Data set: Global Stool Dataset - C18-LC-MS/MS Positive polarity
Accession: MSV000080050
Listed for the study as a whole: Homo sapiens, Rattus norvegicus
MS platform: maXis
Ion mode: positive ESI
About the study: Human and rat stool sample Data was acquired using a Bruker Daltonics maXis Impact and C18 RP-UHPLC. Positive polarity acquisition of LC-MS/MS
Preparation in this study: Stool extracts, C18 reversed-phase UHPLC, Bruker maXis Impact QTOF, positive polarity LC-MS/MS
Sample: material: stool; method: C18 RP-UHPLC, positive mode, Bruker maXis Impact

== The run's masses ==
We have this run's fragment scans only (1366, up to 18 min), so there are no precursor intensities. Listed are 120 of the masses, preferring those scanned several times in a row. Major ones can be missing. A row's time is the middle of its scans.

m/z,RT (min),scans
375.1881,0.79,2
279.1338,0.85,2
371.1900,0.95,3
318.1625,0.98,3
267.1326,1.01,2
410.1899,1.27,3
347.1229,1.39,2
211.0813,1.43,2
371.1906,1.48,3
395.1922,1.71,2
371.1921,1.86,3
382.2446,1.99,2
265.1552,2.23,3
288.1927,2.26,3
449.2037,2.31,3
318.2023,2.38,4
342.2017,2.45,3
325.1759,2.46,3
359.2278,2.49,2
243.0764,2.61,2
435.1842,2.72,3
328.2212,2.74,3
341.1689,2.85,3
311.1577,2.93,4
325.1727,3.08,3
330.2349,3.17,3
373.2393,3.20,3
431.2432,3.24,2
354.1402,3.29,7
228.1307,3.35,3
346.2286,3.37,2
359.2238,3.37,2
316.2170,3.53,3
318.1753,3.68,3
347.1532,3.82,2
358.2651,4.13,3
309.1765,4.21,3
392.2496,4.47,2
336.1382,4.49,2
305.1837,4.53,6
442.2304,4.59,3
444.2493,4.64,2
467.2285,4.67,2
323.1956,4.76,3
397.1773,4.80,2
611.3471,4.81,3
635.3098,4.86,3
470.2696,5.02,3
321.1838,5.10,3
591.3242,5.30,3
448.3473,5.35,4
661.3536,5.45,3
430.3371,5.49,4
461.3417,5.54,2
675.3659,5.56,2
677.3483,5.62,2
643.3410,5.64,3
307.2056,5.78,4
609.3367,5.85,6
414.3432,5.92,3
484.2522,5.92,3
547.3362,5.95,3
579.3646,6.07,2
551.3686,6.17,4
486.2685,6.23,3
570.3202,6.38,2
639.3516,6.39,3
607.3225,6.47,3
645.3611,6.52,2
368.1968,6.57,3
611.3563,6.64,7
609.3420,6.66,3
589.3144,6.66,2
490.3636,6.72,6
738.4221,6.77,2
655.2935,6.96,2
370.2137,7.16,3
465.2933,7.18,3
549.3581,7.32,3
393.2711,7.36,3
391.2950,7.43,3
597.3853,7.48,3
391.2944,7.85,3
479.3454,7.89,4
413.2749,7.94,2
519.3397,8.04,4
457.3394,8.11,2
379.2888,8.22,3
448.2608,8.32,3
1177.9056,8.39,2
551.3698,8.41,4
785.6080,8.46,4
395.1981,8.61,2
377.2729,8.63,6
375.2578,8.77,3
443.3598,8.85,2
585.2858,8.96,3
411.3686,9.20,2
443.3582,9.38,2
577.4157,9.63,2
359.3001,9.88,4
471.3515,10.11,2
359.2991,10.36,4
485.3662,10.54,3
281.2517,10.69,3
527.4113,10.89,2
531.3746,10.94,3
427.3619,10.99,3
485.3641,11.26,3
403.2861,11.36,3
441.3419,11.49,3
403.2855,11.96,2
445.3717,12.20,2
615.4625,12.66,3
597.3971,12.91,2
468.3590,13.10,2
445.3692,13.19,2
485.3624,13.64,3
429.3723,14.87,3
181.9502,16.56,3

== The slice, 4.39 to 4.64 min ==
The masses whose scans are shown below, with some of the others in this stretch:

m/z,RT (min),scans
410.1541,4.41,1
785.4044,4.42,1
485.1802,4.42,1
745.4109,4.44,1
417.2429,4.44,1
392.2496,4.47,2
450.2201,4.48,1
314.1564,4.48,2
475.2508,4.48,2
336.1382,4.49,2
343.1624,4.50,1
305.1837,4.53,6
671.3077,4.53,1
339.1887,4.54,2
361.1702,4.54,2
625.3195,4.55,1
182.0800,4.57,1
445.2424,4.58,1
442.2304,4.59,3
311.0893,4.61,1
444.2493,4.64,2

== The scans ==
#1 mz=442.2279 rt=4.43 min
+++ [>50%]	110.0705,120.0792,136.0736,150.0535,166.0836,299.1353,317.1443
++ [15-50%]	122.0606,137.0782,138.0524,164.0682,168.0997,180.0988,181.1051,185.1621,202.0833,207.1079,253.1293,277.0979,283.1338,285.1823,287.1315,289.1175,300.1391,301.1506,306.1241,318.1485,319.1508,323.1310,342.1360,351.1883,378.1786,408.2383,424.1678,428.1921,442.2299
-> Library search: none. No formula scored well. Precursor loses H2S to 408.2383. Small ions: 122.0606 C7H8NO+.

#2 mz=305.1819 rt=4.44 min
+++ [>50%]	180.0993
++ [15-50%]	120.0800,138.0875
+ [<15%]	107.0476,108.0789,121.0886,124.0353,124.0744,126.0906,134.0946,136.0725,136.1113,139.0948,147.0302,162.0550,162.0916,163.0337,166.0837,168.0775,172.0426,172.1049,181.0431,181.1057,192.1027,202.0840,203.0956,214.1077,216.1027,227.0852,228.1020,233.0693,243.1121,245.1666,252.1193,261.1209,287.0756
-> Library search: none. Formula candidates: C12H25N4O5+ 0.17.

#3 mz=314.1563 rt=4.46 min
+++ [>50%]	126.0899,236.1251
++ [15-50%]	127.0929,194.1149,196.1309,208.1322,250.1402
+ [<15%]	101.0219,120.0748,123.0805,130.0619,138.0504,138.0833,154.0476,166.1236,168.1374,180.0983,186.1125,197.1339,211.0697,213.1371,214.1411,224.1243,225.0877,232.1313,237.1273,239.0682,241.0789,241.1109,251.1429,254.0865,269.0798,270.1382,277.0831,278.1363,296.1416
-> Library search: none. No formula scored well. Precursor loses 2 H2O to 278.1363, CH2O2 + H2O to 250.1402. Small ions: 166.1236 C10H16NO+.

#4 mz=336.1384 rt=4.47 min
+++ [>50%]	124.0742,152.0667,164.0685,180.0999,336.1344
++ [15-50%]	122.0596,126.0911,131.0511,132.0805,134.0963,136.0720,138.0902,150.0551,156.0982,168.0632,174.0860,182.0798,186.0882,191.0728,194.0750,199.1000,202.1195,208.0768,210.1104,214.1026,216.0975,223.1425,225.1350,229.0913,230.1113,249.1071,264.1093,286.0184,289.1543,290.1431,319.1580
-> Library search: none. No formula scored well. Precursor loses C6H10O5 to 174.0860. Small ions: 174.0860 C6H12N3O3+, 134.0963 C9H12N+, 132.0805 C9H10N+.

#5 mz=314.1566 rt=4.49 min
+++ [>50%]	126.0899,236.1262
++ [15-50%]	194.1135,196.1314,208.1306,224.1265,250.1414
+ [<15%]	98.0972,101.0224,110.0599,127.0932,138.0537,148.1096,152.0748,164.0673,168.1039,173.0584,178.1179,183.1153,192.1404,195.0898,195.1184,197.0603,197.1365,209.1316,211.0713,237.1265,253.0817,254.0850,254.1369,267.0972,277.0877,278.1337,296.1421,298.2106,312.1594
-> Best ion formula, uncertain: C15H24NO6+. This scan alone may not settle the call. Confidence 0.60.
Peaks: 254.1369 C13H20NO4+ loss of C2H4O2 | 250.1414 C14H20NO3+ loss of CH2O2 + H2O | 236.1262 C13H18NO3+ loss of C2H6O3 | 224.1265 C12H18NO3+ loss of C3H6O3 | 197.0603 C13H9O2+ | 196.1314 C11H18NO2+ loss of C4H6O4 | 183.1153 C14H15+ | 101.0224 C4H5O3+

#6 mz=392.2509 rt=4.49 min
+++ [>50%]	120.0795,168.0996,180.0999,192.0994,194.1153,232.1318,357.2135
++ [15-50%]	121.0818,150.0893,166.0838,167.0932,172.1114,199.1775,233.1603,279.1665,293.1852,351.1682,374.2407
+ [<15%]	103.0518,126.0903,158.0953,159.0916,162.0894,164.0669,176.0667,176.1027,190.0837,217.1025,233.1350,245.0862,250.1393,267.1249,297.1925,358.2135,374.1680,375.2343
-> Best ion formula, uncertain: C21H34N3O4+. This scan alone may not settle the call. Confidence 0.77.
Peaks: 374.2407 C21H32N3O3+ loss of H2O | 358.2135 C20H28N3O3+ | 357.2135 C21H29N2O3+ loss of H2O + NH3 | 293.1852 C16H25N2O3+ loss of C5H9NO | 232.1318 C14H18NO2+ loss of C7H16N2O2 | 180.0999 C10H14NO2+ | 176.1027 C6H14N3O3+ | 176.0667 C5H10N3O4+ | 172.1114 C12H14N+ | 164.0669 C4H10N3O4+ | 159.0916 C10H11N2+ | 158.0953 C11H12N+ | 126.0903 C7H12NO+ | 120.0795 C8H10N+

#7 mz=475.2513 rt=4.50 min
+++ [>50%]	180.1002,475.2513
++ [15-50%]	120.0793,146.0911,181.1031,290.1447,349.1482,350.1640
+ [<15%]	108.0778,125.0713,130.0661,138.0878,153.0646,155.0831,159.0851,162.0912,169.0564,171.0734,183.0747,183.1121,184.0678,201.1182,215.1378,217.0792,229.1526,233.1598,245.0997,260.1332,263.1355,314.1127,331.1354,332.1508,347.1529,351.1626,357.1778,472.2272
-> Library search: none. Formula candidates: C19H35N6O8+ 0.13. Small ions: 146.0911 C5H12N3O2+, 130.0661 C9H8N+.

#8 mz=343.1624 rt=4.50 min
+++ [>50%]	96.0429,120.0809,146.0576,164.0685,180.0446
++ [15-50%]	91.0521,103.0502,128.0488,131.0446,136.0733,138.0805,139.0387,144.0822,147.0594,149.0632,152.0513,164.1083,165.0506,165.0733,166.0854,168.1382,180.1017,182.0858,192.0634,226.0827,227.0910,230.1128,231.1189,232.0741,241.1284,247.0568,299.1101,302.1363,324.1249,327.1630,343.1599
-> Best ion formula, uncertain: C19H23N2O4+. This scan alone may not settle the call.

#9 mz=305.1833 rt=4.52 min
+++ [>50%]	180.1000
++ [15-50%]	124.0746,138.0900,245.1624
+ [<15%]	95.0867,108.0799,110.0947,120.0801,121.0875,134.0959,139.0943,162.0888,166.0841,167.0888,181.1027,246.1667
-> Ion formula C17H25N2O3+; adduct and structure open. Confidence 0.98.
Peaks: 245.1624 C15H21N2O+ loss of C2H4O2 | 180.1000 C10H14NO2+ loss of C7H11NO | 138.0900 C8H12NO+ loss of C9H13NO2 | 124.0746 C7H10NO+ loss of C10H15NO2 | 120.0801 C8H10N+ loss of C9H15NO3 | 108.0799 C7H10N+ loss of C10H15NO3

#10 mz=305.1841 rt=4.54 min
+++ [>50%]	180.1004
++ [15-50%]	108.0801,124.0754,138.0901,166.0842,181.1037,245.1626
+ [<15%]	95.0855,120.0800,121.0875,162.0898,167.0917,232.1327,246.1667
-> Ion formula C17H25N2O3+; adduct and structure open. Confidence 0.98.
Peaks: 245.1626 C15H21N2O+ loss of C2H4O2 | 180.1004 C10H14NO2+ loss of C7H11NO | 162.0898 C10H12NO+ loss of C7H13NO2 | 138.0901 C8H12NO+ loss of C9H13NO2 | 124.0754 C7H10NO+ loss of C10H15NO2 | 120.0800 C8H10N+ loss of C9H15NO3 | 108.0801 C7H10N+ loss of C10H15NO3

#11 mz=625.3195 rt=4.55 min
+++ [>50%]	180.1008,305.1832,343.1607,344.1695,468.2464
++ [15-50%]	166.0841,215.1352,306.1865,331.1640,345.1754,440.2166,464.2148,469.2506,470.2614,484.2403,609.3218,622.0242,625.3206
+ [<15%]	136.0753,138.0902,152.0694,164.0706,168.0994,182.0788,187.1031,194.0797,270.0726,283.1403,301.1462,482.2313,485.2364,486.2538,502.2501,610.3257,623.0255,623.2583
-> Best ion formula, uncertain: C33H45N4O8+. This spectrum alone may not be enough to confirm it. Confidence 0.70.
Peaks: 625.3206 C33H45N4O8+ precursor | 502.2501 C26H36N3O7+ loss of C7H9NO | 485.2364 C25H33N4O6+ loss of C8H12O2 | 484.2403 C26H34N3O6+ loss of C7H11NO2 | 468.2464 C26H34N3O5+ loss of C7H11NO3 | 464.2148 C26H30N3O5+ loss of C7H15NO3 | 440.2166 C24H30N3O5+ loss of C9H15NO3 | 344.1695 C16H26NO7+ | 343.1607 C14H23N4O6+ | 331.1640 C18H23N2O4+ | 270.0726 C10H12N3O6+ | 194.0797 C10H12NO3+ | 180.1008 C10H14NO2+ | 164.0706 C9H10NO2+ | 152.0694 C8H10NO2+ | 138.0902 C8H12NO+ | 136.0753 C8H10NO+

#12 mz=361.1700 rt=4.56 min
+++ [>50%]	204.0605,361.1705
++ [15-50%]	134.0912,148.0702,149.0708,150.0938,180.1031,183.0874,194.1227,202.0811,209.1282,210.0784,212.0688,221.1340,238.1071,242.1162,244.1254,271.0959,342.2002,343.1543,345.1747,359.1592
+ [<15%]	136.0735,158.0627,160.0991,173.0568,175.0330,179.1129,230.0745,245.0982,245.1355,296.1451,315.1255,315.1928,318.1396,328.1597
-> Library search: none. No formula scored well.

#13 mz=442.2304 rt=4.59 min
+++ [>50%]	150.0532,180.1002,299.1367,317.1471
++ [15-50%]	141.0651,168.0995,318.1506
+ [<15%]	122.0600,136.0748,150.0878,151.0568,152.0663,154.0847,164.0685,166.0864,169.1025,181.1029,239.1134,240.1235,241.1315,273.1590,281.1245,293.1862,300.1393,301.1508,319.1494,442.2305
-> Ion formula C24H32N3O5+; adduct and structure open. Confidence 0.92.
Peaks: 442.2305 C24H32N3O5+ precursor | 317.1471 C17H21N2O4+ loss of C7H11NO | 299.1367 C17H19N2O3+ loss of C7H13NO2 | 293.1862 C16H25N2O3+ loss of C8H7NO2 | 273.1590 C16H21N2O2+ loss of C8H11NO3 | 240.1235 C12H18NO4+ | 180.1002 C10H14NO2+ | 154.0847 C8H12NO2+ | 150.0878 C4H12N3O3+ | 141.0651 C6H9N2O2+ | 136.0748 C8H10NO+ | 122.0600 C7H8NO+

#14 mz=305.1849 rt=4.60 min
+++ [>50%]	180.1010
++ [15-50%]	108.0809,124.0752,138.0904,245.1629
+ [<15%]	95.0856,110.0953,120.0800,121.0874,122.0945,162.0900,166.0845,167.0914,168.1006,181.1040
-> Ion formula C17H25N2O3+; adduct and structure open. Confidence 0.98.
Peaks: 245.1629 C15H21N2O+ loss of C2H4O2 | 180.1010 C10H14NO2+ loss of C7H11NO | 166.0845 C9H12NO2+ loss of C8H13NO | 162.0900 C10H12NO+ loss of C7H13NO2 | 138.0904 C8H12NO+ loss of C9H13NO2 | 124.0752 C7H10NO+ loss of C10H15NO2 | 120.0800 C8H10N+ loss of C9H15NO3 | 108.0809 C7H10N+ loss of C10H15NO3

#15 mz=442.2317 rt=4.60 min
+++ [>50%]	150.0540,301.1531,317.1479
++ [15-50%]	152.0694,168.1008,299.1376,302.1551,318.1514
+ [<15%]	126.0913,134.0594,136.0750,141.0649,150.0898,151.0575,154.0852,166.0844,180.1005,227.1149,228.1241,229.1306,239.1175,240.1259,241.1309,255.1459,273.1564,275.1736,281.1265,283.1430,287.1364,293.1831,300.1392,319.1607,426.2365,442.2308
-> Ion formula C24H32N3O5+; adduct and structure open. Confidence 0.92.
Peaks: 442.2308 C24H32N3O5+ precursor | 317.1479 C17H21N2O4+ loss of C7H11NO | 301.1531 C17H21N2O3+ loss of C7H11NO2 | 299.1376 C17H19N2O3+ loss of C7H13NO2 | 293.1831 C16H25N2O3+ loss of C8H7NO2 | 283.1430 C17H19N2O2+ loss of C7H13NO3 | 281.1265 C17H17N2O2+ loss of C7H15NO3 | 275.1736 C16H23N2O2+ loss of C8H9NO3 | 228.1241 C11H18NO4+ | 180.1005 C10H14NO2+ | 168.1008 C9H14NO2+ | 166.0844 C9H12NO2+ | 154.0852 C8H12NO2+ | 152.0694 C8H10NO2+ | 150.0540 C8H8NO2+ | 141.0649 C6H9N2O2+ | 136.0750 C8H10NO+ | 134.0594 C8H8NO+ | 126.0913 C7H12NO+

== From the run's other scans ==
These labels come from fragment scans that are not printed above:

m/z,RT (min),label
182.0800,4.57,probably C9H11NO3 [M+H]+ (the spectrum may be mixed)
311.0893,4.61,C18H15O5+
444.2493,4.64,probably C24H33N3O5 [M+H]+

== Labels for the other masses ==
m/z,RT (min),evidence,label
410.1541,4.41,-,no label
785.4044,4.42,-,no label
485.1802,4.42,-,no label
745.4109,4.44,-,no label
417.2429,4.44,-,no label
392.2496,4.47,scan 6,tentatively C21H34N3O4+
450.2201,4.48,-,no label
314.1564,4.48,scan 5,tentatively C15H24NO6+
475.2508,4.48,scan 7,no label
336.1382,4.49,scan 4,no label
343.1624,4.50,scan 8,tentatively C19H23N2O4+
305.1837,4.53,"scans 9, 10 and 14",C17H25N2O3+
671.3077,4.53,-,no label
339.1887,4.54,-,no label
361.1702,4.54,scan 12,no label
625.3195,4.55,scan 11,tentatively C33H45N4O8+
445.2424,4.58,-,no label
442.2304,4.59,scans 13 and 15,C24H32N3O5+